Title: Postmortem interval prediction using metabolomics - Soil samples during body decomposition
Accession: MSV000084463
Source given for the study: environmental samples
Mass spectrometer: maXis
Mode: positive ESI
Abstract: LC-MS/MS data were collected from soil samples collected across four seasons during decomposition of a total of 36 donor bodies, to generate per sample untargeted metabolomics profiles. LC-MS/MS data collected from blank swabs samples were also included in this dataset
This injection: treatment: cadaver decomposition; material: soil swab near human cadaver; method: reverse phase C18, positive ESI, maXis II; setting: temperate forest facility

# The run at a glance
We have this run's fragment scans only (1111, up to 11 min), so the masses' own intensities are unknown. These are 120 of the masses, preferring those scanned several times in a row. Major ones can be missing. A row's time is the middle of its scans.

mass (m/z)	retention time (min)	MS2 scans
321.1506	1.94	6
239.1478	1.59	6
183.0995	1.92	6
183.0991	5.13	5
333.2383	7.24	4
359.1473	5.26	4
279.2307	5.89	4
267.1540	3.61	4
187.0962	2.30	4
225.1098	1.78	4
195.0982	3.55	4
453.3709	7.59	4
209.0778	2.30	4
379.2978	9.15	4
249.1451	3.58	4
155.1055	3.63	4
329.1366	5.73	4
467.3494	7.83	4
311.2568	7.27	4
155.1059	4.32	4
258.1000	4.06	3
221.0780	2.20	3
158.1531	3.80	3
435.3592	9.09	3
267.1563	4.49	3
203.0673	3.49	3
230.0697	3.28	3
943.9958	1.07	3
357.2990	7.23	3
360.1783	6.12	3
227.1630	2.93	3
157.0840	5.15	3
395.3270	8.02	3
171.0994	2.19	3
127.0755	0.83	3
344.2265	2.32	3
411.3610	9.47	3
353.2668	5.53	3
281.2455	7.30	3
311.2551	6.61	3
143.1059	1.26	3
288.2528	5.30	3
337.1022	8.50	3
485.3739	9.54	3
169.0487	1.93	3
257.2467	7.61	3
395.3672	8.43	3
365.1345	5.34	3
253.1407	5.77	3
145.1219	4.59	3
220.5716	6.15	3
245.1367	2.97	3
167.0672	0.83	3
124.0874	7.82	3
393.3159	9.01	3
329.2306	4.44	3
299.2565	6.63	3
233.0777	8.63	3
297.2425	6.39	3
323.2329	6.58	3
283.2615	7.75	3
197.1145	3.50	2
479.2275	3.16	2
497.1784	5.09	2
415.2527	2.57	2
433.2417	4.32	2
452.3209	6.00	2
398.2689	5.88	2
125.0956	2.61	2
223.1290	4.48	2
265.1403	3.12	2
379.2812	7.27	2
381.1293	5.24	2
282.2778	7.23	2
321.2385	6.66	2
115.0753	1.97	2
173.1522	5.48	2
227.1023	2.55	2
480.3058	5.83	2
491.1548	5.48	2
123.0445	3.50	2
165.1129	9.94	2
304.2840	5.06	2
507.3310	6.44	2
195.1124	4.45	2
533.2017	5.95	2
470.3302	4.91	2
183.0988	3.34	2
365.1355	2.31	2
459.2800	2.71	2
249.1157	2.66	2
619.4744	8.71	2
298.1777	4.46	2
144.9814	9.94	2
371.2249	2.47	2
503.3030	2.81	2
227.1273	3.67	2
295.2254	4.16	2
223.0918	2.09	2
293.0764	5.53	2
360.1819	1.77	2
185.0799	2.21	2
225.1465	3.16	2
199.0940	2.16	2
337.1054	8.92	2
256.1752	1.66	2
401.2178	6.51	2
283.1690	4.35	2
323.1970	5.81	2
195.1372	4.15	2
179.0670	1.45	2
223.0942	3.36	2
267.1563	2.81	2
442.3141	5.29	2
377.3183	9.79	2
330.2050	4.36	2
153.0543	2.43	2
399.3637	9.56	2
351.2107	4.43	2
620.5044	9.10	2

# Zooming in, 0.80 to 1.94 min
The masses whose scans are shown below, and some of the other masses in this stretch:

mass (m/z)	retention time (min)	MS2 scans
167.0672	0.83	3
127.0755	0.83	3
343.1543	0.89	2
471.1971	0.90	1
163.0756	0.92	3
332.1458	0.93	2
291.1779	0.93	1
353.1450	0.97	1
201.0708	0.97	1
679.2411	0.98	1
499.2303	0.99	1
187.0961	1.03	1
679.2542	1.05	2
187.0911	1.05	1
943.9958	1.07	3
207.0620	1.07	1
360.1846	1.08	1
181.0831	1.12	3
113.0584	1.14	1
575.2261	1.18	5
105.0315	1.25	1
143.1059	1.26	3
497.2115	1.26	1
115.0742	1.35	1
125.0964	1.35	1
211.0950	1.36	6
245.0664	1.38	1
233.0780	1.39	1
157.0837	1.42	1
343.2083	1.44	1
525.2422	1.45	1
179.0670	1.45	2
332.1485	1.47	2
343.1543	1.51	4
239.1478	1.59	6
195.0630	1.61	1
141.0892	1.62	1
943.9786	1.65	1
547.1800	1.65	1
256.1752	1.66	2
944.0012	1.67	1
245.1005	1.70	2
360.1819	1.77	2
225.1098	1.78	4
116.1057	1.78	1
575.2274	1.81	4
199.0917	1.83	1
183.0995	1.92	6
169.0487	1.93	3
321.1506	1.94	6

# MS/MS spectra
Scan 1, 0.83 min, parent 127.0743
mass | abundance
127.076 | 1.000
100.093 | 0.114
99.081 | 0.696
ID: C7H11O2+; most likely C7H10O2 as [M+H]+. No structure assigned. This scan alone may not settle the call.
Chance of each structure for C7H10O2 [M+H]+:
- 14% 4-ethylcyclopentane-1,3-dione, CCC1CC(=O)CC1=O
- 6% CC1CC(C)C(=O)C1=O
- 4% 2-(3,4-dihydro-2H-pyran-5-yl)acetaldehyde, O=CCC1=COCCC1
- 76% something else
Peak formulas, by exact mass:
- 99.081 C6H11O+ (CO lost)
- 127.076 precursor

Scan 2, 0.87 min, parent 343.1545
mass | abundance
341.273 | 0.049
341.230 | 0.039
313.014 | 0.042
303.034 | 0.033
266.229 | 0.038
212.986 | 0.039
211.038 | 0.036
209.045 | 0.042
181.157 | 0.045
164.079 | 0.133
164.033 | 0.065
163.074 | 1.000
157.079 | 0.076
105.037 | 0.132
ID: [M+H]+ of C20H22O5; a weak lead is Di(propylene glycol) dibenzoate, CC(COCC(C)OC(=O)c1ccccc1)OC(=O)c1ccccc1 or something close to it. This scan alone may not settle the call.
Chance of each structure for C20H22O5 [M+H]+:
- 35% Di(propylene glycol) dibenzoate, CC(COCC(C)OC(=O)c1ccccc1)OC(=O)c1ccccc1
- 8% 2-(2-benzoyloxypropoxy)propyl benzoate, CC(COC(=O)c1ccccc1)OCC(C)OC(=O)c1ccccc1
- 4% 3-(3-benzoyloxypropoxy)propyl benzoate, O=C(OCCCOCCCOC(=O)c1ccccc1)c1ccccc1
- 53% something else
Peak formulas, by exact mass:
- 163.074 C10H11O2+
- 209.045 C10H9O5+

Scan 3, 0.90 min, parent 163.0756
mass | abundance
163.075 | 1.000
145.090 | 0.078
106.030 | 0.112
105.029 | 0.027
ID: Best ion formula, uncertain: C10H11O2+. This scan alone may not settle the call.

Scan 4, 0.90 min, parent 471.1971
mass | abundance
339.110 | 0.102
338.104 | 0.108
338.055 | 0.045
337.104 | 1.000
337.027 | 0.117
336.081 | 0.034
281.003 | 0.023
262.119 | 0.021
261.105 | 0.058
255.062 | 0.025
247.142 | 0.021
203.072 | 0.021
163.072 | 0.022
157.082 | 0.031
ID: Best ion formula, uncertain: C24H32NaO8+.
Peak formulas, by exact mass:
- 337.104 C18H18NaO5+
- 339.110 C16H19O8+

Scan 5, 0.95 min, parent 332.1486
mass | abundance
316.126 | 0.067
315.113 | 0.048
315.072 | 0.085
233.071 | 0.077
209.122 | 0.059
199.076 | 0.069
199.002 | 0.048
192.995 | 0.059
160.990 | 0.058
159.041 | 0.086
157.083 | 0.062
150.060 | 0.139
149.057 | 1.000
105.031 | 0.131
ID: Best ion formula, uncertain: C18H22NO5+. This scan alone may not settle the call. Much of the strong signal is not assigned to this ion.

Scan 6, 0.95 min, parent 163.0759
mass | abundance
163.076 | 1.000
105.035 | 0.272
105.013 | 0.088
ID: Composition C10H11O2+; not identified further. This scan alone may not settle the call.
Chance of each structure:
- 21% Benzoylacetone, CC(=O)CC(=O)c1ccccc1 as [M+H]+
- 9% Allyl benzoate, C=CCOC(=O)c1ccccc1 as [M+H]+
- 8% 3-hydroxypropyl benzoate, O=C(OCCCO)c1ccccc1 as [M+H-H2O]+
- 62% something else
Peak formulas, by exact mass:
- 105.035 C7H5O+ (C3H6O lost)
- 163.076 precursor

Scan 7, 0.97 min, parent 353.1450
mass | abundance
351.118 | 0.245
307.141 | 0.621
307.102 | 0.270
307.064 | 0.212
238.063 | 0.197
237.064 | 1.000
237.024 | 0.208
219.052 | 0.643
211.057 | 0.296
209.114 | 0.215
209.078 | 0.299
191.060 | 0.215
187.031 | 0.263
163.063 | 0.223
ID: Best ion formula, uncertain: C20H21N2O4+. This scan alone may not settle the call.
Peak formulas, by exact mass:
- 191.060 C13H7N2+
- 237.064 C14H9N2O2+
- 307.141 C19H19N2O2+ (CH2O2 lost)

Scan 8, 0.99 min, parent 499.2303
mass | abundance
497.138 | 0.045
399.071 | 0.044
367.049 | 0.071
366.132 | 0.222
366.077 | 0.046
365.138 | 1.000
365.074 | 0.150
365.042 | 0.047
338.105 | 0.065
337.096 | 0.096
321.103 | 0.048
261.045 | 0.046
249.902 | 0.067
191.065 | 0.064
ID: C26H36NaO8+; most likely C13H18O4 as [2M+Na]+. No structure assigned. Class: Benzene and substituted derivatives. This ion alone may not settle the call.
Peak formulas, by exact mass:
- 365.138 C20H22NaO5+

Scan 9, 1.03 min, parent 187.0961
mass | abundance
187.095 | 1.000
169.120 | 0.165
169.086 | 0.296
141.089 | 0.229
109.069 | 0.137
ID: C9H15O4+; most likely C9H14O4 as [M+H]+. No structure assigned.
Chance of each structure for C9H14O4 [M+H]+:
- 9% 1,1-Cyclopentanediacetic acid, O=C(O)CC1(CC(=O)O)CCCC1
- 5% COC(=O)CC1(O)CCC(=O)CC1
- 86% something else
Peak formulas, by exact mass:
- 141.089 C8H13O2+ (CH2O2 lost)
- 169.086 C9H13O3+ (H2O lost)
- 187.095 precursor

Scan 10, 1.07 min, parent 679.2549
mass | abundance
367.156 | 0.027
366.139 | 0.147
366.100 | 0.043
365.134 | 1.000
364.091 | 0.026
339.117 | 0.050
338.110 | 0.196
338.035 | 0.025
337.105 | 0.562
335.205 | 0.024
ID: Candidate ion formulas, none certain: C33H43O15+ 0.28.

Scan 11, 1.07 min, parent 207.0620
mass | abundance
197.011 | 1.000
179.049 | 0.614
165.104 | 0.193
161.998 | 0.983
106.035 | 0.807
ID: Best ion formula, uncertain: C11H11O4+. This scan alone may not settle the call.

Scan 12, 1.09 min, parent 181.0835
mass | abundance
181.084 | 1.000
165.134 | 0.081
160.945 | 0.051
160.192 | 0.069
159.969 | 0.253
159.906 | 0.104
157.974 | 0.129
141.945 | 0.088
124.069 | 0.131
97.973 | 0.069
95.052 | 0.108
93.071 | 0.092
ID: Best ion formula, uncertain: C10H13O3+. This scan alone may not settle the call.

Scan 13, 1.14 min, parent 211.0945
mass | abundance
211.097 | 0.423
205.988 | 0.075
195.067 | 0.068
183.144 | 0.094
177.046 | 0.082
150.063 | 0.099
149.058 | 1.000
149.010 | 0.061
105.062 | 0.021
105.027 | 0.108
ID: Composition C11H15O4+; not identified further. This scan alone may not settle the call. Much of the strong signal is not assigned to this ion.

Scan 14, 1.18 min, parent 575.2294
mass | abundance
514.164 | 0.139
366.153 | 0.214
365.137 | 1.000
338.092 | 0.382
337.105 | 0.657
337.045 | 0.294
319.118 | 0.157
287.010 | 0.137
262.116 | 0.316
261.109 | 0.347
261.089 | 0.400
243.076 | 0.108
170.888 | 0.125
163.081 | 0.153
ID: C31H36NaO9+; most likely C31H36O9 as [M+Na]+. No structure assigned. This scan alone may not settle the call.
Peak formulas, by exact mass:
- 243.076 C16H12NaO+

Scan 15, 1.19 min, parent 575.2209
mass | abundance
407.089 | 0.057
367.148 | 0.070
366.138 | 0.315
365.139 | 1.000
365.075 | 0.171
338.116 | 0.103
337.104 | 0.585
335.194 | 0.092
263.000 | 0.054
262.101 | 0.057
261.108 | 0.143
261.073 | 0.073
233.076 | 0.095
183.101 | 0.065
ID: C31H36NaO9+; most likely C31H36O9 as [M+Na]+. No structure assigned. This scan alone may not settle the call.
Peak formulas, by exact mass:
- 233.076 C11H14NaO4+
- 261.108 C13H18NaO4+
- 367.148 C20H24NaO5+

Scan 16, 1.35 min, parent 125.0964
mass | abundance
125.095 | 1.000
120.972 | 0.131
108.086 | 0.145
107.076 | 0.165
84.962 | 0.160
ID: Best ion formula, uncertain: C8H13O+. This scan alone may not settle the call.

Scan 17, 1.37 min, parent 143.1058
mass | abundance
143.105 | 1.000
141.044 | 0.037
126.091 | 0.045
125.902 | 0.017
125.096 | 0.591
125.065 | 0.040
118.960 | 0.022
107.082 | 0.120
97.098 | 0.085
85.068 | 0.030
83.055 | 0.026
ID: C8H15O2+; most likely C8H14O2 as [M+H]+. No structure assigned. This scan alone may not settle the call.
Chance of each structure for C8H14O2 [M+H]+:
- 19% gamma-Octanolactone, CCCCC1CCC(=O)O1
- 7% CCCC1CCCC(=O)O1
- 74% something else
Peak formulas, by exact mass:
- 125.096 C8H13O+ (H2O lost)
- 143.105 precursor

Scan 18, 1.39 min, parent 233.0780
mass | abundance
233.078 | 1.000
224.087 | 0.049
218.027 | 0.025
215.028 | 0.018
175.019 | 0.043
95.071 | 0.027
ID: Best ion formula, uncertain: C11H14NaO4+. This ion alone may not settle the call.

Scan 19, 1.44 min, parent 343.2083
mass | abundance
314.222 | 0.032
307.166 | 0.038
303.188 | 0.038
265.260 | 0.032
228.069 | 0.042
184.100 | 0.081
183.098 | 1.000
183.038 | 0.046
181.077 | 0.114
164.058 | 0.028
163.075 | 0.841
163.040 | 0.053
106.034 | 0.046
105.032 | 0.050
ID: Composition C16H32NaO6+; not identified further. This scan alone may not settle the call.
Peak formulas, by exact mass:
- 183.098 C8H16NaO3+

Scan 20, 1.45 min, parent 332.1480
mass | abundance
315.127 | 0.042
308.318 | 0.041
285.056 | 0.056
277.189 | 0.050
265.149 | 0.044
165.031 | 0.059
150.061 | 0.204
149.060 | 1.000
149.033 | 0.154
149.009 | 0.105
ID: Best ion formula, uncertain: C18H22NO5+. This scan alone may not settle the call.
Chance of each structure for C18H18O5 [M+NH4]+:
- 32% Diethylene glycol dibenzoate, O=C(OCCOCCOC(=O)c1ccccc1)c1ccccc1
- 68% something else
Peak formulas, by exact mass:
- 149.060 C9H9O2+

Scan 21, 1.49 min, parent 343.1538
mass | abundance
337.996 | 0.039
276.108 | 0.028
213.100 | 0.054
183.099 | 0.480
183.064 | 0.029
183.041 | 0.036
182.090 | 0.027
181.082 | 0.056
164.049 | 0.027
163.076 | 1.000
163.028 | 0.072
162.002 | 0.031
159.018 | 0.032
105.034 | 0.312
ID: Tentatively Di(propylene glycol) dibenzoate, CC(COCC(C)OC(=O)c1ccccc1)OC(=O)c1ccccc1 (C20H22O5, [M+H]+). Class: Benzene and substituted derivatives.
Chance of each structure for C20H22O5 [M+H]+:
- 56% Di(propylene glycol) dibenzoate, CC(COCC(C)OC(=O)c1ccccc1)OC(=O)c1ccccc1
- 20% 2-(2-benzoyloxypropoxy)propyl benzoate, CC(COC(=O)c1ccccc1)OCC(C)OC(=O)c1ccccc1
- 6% 3-(3-benzoyloxypropoxy)propyl benzoate, O=C(OCCCOCCCOC(=O)c1ccccc1)c1ccccc1
- 6% 2-(1-benzoyloxypropan-2-yloxy)propyl benzoate, CC(COC(=O)c1ccccc1)OC(C)COC(=O)c1ccccc1
- 12% something else
Peak formulas, by exact mass:
- 105.034 C7H5O+
- 163.076 C10H11O2+

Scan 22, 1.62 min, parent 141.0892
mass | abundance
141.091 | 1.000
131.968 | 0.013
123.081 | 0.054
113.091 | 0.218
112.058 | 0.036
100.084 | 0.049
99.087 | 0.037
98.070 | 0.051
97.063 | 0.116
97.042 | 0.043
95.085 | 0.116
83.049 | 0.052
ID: Composition C8H13O2+; not identified further. This scan alone may not settle the call.

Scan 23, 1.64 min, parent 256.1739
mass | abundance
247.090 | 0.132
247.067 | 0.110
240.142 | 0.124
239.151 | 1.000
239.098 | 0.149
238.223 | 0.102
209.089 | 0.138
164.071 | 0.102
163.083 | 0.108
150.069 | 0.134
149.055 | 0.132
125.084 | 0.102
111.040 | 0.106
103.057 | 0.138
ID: No confident match or formula.

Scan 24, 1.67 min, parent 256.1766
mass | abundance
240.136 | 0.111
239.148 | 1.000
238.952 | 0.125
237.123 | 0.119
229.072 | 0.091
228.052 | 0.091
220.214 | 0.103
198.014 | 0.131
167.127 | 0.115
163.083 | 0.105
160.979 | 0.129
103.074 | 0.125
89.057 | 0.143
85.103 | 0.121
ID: Unknown.

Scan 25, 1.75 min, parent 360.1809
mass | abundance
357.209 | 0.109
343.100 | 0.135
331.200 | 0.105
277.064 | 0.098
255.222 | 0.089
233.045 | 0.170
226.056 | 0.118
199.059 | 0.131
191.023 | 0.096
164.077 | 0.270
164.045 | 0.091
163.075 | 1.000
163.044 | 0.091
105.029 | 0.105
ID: [M+NH4]+ of C20H22O5; a weak lead is Di(propylene glycol) dibenzoate, CC(COCC(C)OC(=O)c1ccccc1)OC(=O)c1ccccc1 or something close to it. This scan alone may not settle the call.
Chance of each structure for C20H22O5 [M+NH4]+:
- 26% Di(propylene glycol) dibenzoate, CC(COCC(C)OC(=O)c1ccccc1)OC(=O)c1ccccc1
- 9% 2-(2-benzoyloxypropoxy)propyl benzoate, CC(COC(=O)c1ccccc1)OCC(C)OC(=O)c1ccccc1
- 8% 2-(1-benzoyloxypropan-2-yloxy)propyl benzoate, CC(COC(=O)c1ccccc1)OC(C)COC(=O)c1ccccc1
- 6% 3-(3-benzoyloxypropoxy)propyl benzoate, O=C(OCCCOCCCOC(=O)c1ccccc1)c1ccccc1
- 51% something else
Peak formulas, by exact mass:
- 163.075 C10H11O2+
- 199.059 C9H11O5+
- 233.045 C12H9O5+

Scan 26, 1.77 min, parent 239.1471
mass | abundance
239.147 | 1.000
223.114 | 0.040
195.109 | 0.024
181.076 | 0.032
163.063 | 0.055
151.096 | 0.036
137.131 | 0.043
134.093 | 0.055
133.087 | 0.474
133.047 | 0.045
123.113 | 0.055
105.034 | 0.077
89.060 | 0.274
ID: Tentatively pentaethylene glycol, OCCOCCOCCOCCOCCO (C10H22O6, [M+H]+).
Peak formulas, by exact mass:
- 89.060 C4H9O2+
- 105.034 C7H5O+
- 133.087 C6H13O3+
- 151.096 C6H15O4+ (C4H8O2 lost)
- 239.147 precursor

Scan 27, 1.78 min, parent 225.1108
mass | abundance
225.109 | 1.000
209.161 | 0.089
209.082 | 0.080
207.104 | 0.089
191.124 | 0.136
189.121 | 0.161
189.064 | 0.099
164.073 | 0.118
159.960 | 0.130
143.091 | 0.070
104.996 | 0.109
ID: Best ion formula, uncertain: C10H18NaO4+. This scan alone may not settle the call.

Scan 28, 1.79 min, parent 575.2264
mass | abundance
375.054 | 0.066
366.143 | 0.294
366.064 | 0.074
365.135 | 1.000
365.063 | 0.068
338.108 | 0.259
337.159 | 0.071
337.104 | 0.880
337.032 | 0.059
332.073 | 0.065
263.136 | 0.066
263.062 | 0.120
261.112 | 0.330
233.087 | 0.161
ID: C31H36NaO9+; most likely C31H36O9 as [M+Na]+. No structure assigned. This scan alone may not settle the call.

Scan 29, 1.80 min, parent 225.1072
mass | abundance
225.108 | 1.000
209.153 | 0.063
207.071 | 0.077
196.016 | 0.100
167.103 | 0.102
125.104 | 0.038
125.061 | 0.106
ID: Best ion formula, uncertain: C10H18NaO4+. This scan alone may not settle the call.

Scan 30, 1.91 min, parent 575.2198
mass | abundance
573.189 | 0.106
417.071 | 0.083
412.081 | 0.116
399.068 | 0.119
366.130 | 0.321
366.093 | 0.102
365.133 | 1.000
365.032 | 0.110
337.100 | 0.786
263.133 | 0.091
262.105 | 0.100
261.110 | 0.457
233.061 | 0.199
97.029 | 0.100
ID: C31H36NaO9+; most likely C31H36O9 as [M+Na]+. No structure assigned. This scan alone may not settle the call.
Peak formulas, by exact mass:
- 97.029 C5H5O2+
- 365.133 C20H22NaO5+

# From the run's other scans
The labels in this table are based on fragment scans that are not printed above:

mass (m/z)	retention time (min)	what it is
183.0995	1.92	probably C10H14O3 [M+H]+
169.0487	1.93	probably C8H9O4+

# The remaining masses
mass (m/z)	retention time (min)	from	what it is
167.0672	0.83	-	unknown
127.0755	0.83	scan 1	probably C7H10O2 [M+H]+
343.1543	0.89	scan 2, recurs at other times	tentatively Di(propylene glycol) dibenzoate or an isomer, C20H22O5 [M+H]+, usually a lab contaminant (perhaps background, or a peak's tail)
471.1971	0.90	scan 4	tentatively C24H32NaO8+
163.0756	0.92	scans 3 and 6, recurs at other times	tentatively C10H11O2+ (perhaps background, or a peak's tail)
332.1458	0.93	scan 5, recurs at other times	tentatively C18H22NO5+ (the spectrum may be mixed) (perhaps background, or a peak's tail)
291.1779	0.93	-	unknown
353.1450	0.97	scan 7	tentatively C20H21N2O4+
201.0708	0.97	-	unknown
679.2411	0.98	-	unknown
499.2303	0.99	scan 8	probably C13H18O4 [2M+Na]+
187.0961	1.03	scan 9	probably C9H14O4 [M+H]+
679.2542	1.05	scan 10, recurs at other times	unknown (perhaps background, or a peak's tail)
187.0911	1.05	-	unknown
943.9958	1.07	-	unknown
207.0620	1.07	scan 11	tentatively C11H11O4+
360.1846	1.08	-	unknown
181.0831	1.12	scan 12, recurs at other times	tentatively C10H13O3+ (perhaps background, or a peak's tail)
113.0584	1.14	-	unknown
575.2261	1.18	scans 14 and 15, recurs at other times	probably C31H36O9 [M+Na]+ (perhaps background, or a peak's tail)
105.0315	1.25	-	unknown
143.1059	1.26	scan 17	probably C8H14O2 [M+H]+
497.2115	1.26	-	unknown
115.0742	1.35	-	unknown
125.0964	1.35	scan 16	tentatively C8H13O+
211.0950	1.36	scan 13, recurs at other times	probably C11H15O4+ (the spectrum may be mixed) (perhaps background, or a peak's tail)
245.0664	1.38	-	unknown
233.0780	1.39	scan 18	tentatively C11H14NaO4+
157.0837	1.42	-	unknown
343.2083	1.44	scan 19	probably C16H32NaO6+
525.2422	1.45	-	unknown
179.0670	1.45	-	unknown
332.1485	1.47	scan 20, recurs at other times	tentatively C18H22NO5+ (perhaps background, or a peak's tail)
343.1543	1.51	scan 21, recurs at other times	tentatively Di(propylene glycol) dibenzoate, C20H22O5 [M+H]+, usually a lab contaminant (perhaps background, or a peak's tail)
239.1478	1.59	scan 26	tentatively pentaethylene glycol, C10H22O6 [M+H]+, usually a lab contaminant
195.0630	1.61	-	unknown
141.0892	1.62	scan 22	probably C8H13O2+
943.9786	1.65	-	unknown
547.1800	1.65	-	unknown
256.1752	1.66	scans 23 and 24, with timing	probably [M+NH4]+ of the molecule that gives 239.1478 (tentatively pentaethylene glycol), usually a lab contaminant
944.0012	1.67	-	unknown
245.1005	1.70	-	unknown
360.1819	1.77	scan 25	tentatively Di(propylene glycol) dibenzoate or an isomer, C20H22O5 [M+NH4]+, usually a lab contaminant
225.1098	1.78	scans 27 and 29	tentatively C10H18NaO4+
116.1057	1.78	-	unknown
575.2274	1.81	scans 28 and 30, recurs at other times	probably C31H36O9 [M+Na]+ (perhaps background, or a peak's tail)
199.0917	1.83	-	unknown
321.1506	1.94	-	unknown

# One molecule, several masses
- At 1.59 min, 2 masses probably come from one molecule, tentatively pentaethylene glycol (C10H22O6), usually a lab contaminant: 239.1478 [M+H]+ and 256.1752 [M+NH4]+.